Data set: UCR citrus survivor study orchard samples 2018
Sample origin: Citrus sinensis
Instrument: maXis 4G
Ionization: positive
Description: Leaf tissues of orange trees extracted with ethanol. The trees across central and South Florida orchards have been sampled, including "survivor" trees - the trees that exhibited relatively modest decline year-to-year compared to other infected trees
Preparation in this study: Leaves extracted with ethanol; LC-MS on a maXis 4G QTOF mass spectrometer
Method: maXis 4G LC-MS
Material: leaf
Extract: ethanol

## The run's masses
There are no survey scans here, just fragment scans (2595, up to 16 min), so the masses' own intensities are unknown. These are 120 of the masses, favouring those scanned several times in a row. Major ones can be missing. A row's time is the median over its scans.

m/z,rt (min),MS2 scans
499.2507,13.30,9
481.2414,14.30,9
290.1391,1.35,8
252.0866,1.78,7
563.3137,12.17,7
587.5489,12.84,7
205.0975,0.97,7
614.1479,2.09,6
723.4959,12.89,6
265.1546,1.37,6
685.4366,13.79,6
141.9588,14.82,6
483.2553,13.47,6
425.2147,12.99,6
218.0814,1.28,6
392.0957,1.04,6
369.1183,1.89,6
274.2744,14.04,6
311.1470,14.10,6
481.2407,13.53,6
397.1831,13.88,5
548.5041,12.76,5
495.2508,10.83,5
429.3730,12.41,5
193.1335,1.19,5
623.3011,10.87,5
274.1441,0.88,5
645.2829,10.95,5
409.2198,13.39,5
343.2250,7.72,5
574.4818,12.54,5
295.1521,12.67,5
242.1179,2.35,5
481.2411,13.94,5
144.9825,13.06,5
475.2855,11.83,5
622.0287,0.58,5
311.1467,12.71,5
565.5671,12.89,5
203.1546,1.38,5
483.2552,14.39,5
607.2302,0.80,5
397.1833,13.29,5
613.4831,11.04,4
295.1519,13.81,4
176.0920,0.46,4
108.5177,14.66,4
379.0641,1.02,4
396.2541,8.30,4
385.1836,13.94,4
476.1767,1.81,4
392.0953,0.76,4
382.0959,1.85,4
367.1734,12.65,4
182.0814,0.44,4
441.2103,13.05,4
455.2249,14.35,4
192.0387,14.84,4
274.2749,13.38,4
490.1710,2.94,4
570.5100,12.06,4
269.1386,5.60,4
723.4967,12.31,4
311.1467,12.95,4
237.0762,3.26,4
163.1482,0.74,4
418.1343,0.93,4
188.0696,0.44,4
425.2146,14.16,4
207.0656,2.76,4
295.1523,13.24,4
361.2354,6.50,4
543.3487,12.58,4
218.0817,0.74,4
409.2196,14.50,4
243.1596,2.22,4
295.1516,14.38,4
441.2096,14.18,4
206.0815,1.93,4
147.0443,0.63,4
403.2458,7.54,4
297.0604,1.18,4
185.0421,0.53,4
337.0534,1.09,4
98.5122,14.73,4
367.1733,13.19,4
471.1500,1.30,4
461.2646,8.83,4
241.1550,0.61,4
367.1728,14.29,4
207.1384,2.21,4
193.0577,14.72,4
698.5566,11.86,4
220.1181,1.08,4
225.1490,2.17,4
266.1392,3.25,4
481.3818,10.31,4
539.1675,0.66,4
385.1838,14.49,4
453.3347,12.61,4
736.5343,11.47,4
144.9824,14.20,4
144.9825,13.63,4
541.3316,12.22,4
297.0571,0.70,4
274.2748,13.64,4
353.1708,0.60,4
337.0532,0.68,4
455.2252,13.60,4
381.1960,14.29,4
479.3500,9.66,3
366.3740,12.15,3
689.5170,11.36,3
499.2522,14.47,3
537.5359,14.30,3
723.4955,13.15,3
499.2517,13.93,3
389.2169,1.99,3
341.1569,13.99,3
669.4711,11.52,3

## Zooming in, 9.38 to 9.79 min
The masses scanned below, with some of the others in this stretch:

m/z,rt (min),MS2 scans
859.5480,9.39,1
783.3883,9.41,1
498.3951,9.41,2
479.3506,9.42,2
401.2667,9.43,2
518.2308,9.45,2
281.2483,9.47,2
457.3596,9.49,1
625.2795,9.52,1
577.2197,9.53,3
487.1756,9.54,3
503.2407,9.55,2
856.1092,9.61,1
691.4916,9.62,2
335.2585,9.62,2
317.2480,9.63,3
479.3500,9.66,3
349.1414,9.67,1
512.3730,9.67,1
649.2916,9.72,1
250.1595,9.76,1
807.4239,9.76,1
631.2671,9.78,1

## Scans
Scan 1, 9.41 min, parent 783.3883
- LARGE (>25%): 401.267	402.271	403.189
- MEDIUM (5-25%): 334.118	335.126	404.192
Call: The ion is C48H56NaO8+. This ion alone may not settle the call.
Peak assignments: 403.189 = C24H28NaO4+; 401.267 = C23H38NaO4+; 335.126 = C19H20NaO4+; 334.118 = C19H19NaO4+•

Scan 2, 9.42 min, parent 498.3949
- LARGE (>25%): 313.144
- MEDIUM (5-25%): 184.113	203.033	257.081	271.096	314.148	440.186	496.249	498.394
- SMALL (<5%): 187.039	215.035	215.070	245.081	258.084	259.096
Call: Best ion formula, uncertain: C32H52NO3+. A better scan would help confirm this. Some main peaks are unassigned, so the spectrum may be mixed.

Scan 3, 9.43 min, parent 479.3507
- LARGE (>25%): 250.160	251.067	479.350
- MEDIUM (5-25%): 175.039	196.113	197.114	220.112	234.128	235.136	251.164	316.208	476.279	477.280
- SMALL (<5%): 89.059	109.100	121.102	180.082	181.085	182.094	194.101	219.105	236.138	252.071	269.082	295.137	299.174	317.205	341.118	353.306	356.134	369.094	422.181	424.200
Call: Best ion formula, uncertain: C30H48NaO3+. A better scan would help confirm this.

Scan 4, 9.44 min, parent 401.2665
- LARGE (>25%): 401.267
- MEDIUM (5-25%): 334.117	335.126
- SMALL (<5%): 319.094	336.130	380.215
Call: The ion is C23H38NaO4+. This ion alone may not settle the call.

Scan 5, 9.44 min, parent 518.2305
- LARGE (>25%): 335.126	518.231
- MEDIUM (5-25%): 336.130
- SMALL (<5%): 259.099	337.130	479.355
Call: Best ion formula, uncertain: C32H33NNaO4+. This ion alone may not settle the call.
Peak assignments: 518.231 = C32H33NNaO4+ precursor; 335.126 = C19H20NaO4+; 259.099 = C18H13NO+•

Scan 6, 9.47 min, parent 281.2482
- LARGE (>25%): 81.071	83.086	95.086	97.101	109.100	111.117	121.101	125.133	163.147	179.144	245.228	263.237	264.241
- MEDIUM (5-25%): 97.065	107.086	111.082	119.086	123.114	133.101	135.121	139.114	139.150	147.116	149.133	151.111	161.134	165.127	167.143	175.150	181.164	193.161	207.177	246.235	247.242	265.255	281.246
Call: Ion C18H33O2+, likely [M+H]+ of C18H32O2; structure open. Class: Fatty Acyls.
Peak assignments: 281.246 = C18H33O2+ precursor; 263.237 = C18H31O+ (H2O lost); 246.235 = C18H30+•; 179.144 = C12H19O+; 167.143 = C11H19O+; 165.127 = C11H17O+; 151.111 = C10H15O+; 149.133 = C11H17+; 133.101 = C10H13+; 125.133 = C9H17+; 121.101 = C9H13+; 119.086 = C9H11+; 111.117 = C8H15+; 109.100 = C8H13+; 107.086 = C8H11+; 97.101 = C7H13+; 97.065 = C6H9O+; 95.086 = C7H11+; 83.086 = C6H11+; 81.071 = C6H9+

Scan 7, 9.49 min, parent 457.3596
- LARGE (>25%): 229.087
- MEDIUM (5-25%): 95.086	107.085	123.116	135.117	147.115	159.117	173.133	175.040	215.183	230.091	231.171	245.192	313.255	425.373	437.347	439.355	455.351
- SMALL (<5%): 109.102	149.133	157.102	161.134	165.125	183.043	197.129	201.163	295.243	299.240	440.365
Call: Small ions: 173.133 C13H17+, 159.117 C12H15+, 135.117 C10H15+, 123.116 C9H15+, 95.086 C7H11+.

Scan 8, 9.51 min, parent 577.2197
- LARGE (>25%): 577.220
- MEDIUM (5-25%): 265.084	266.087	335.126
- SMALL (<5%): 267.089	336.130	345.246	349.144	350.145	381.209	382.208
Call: Ion C34H34NaO7+, likely [M+Na]+ of C34H34O7; structure open.
Candidates for C34H34O7 [M+Na]+, with the chance of each: C=CC(C)(C)c1c2c3c(c4ccc(=O)oc14)OC(C)(C=Cc1c(OC)ccc4ccc(=O)oc14)CC3CC(C)(C)O2 0.12; C=CC(C)(C)c1c2c3c(c4ccc(=O)oc14)OC(C)(C=Cc1cc4ccc(=O)oc4cc1OC)CC3CC(C)(C)O2 (in silico) 0.07; not listed 0.81
Peak assignments: 577.220 = C34H34NaO7+ precursor; 349.144 = C22H21O4+; 335.126 = C19H20NaO4+; 265.084 = C15H14NaO3+

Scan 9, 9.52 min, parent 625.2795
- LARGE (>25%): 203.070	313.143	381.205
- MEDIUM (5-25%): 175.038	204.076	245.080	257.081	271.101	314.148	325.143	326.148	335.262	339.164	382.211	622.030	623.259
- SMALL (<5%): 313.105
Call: Best ion formula, uncertain: C38H41O8+. This ion alone may not settle the call.
Peak assignments: 381.205 = C24H29O4+; 325.143 = C20H21O4+; 313.143 = C19H21O4+; 257.081 = C15H13O4+; 245.080 = C14H13O4+; 203.070 = C12H11O3+

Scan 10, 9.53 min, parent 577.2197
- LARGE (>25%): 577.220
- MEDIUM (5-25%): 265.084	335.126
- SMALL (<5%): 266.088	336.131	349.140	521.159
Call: Ion C34H34NaO7+, likely [M+Na]+ of C34H34O7; structure open.
Candidates for C34H34O7 [M+Na]+, with the chance of each: C=CC(C)(C)c1c2c3c(c4ccc(=O)oc14)OC(C)(C=Cc1c(OC)ccc4ccc(=O)oc14)CC3CC(C)(C)O2 0.12; C=CC(C)(C)c1c2c3c(c4ccc(=O)oc14)OC(C)(C=Cc1cc4ccc(=O)oc4cc1OC)CC3CC(C)(C)O2 (in silico) 0.07; not listed 0.81
Peak assignments: 577.220 = C34H34NaO7+ precursor; 521.159 = C30H26NaO7+ (C4H8 lost); 335.126 = C19H20NaO4+; 265.084 = C15H14NaO3+

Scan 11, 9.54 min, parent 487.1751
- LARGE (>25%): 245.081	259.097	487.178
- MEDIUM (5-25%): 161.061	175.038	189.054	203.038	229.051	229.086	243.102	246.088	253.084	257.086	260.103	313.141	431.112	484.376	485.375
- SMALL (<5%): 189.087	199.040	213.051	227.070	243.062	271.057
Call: Ion C29H27O7+, likely [M+H]+ of C29H26O7; structure open. Class: Coumarins and derivatives.
Peak assignments: 487.178 = C29H27O7+ precursor; 431.112 = C25H19O7+ (C4H8 lost); 259.097 = C15H15O4+; 245.081 = C14H13O4+; 243.102 = C15H15O3+; 229.086 = C14H13O3+; 227.070 = C14H11O3+; 199.040 = C12H7O3+; 189.054 = C11H9O3+; 161.061 = C10H9O2+

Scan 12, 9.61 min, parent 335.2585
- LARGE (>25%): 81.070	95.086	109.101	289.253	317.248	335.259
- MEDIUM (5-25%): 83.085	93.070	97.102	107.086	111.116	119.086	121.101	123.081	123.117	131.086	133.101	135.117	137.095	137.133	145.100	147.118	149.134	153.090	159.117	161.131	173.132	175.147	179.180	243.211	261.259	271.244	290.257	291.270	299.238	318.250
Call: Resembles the [M+H-2H2O]+ spectrum of FA 18:2;O3 (m/z 293.2111); the precursor differs by +C3H6. Ion formula C21H35O3+. The scaffold is a hypothesis.
Peak assignments: 335.259 = C21H35O3+ precursor; 317.248 = C21H33O2+ (H2O lost); 299.238 = C21H31O+ (2 H2O lost); 289.253 = C20H33O+ (CH2O2 lost); 271.244 = C20H31+ (CH2O2 + H2O lost); 175.147 = C13H19+; 173.132 = C13H17+; 159.117 = C12H15+; 147.118 = C11H15+; 145.100 = C11H13+; 137.133 = C10H17+; 137.095 = C9H13O+; 135.117 = C10H15+; 133.101 = C10H13+; 131.086 = C10H11+; 123.117 = C9H15+; 123.081 = C8H11O+; 121.101 = C9H13+; 119.086 = C9H11+; 111.116 = C8H15+; 109.101 = C8H13+; 107.086 = C8H11+; 97.102 = C7H13+; 95.086 = C7H11+; 93.070 = C7H9+; 83.085 = C6H11+; 81.070 = C6H9+

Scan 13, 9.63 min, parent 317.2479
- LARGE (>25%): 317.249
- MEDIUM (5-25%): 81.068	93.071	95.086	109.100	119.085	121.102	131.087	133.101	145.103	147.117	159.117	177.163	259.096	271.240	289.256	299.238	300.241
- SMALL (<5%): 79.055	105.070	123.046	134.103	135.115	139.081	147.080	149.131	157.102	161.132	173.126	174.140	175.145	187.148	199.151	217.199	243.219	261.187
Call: The ion is C21H33O2+. A better scan would help confirm this.

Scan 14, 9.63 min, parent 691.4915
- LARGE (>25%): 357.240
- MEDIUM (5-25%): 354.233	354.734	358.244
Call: Best ion formula, uncertain: C42H68NaO6+. This ion alone may not settle the call.
Peak assignments: 357.240 = C21H34NaO3+

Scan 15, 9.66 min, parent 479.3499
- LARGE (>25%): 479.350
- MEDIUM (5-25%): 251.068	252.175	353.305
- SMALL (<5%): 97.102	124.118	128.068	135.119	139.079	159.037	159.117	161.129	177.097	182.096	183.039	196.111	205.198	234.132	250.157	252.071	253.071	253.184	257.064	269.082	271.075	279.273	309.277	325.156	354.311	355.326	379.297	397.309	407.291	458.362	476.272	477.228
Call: Best ion formula, uncertain: C30H48NaO3+.

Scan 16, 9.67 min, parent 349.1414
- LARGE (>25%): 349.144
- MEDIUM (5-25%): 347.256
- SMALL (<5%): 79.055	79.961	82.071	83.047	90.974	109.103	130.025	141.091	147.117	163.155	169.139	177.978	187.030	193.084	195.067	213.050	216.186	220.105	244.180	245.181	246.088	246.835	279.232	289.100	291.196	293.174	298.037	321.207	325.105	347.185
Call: Small ions: 147.117 C11H15+, 141.091 C8H13O2+, 79.055 C6H7+.

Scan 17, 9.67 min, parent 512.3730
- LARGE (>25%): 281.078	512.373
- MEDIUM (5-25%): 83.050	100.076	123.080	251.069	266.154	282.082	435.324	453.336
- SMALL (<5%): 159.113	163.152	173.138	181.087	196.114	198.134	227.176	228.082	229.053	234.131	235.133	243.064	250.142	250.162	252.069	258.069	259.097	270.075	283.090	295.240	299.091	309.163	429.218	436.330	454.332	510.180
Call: Small ions: 159.113 C7H15N2O2+, 100.076 C5H10NO+, 83.050 C5H7O+.

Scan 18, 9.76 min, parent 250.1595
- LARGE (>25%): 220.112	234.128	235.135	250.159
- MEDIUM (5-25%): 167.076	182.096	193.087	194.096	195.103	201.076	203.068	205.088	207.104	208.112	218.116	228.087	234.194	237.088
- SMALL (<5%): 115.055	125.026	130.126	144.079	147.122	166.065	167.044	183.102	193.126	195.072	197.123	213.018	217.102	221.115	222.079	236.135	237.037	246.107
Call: Ion C18H20N+, likely [M+H]+ of C18H19N; structure open.
Candidates for C18H19N [M+H]+, with the chance of each: 2,2,4-trimethyl-6-phenyl-1H-quinoline, CC1=CC(C)(C)Nc2ccc(-c3ccccc3)cc21 0.14; not listed 0.86
Peak assignments: 250.159 = C18H20N+ precursor; 234.128 = C17H16N+ (CH4 lost); 220.112 = C16H14N+ (C2H6 lost); 208.112 = C15H14N+ (C3H6 lost); 207.104 = C15H13N+•; 182.096 = C13H12N+ (C5H8 lost); 166.065 = C12H8N+ (C6H12 lost)

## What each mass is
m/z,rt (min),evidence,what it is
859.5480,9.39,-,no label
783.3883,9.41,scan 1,probably C48H56NaO8+
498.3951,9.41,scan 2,tentatively C32H52NO3+ (the spectrum may be mixed)
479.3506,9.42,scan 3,tentatively C30H48NaO3+
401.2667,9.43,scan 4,probably C23H38NaO4+
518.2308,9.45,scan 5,tentatively C32H33NNaO4+
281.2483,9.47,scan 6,probably C18H32O2 [M+H]+
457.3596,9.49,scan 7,no label
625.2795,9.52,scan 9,tentatively C38H41O8+
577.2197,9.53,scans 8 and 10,probably C34H34O7 [M+Na]+
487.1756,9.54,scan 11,probably C29H26O7 [M+H]+
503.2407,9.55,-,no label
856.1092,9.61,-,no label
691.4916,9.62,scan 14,tentatively C42H68NaO6+
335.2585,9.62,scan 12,C21H35O3+
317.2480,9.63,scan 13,probably C21H33O2+
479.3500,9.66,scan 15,tentatively C30H48NaO3+
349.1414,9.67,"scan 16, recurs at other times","no label (perhaps background, or a peak's tail)"
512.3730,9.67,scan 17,no label
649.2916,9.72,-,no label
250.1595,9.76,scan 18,probably C18H19N [M+H]+
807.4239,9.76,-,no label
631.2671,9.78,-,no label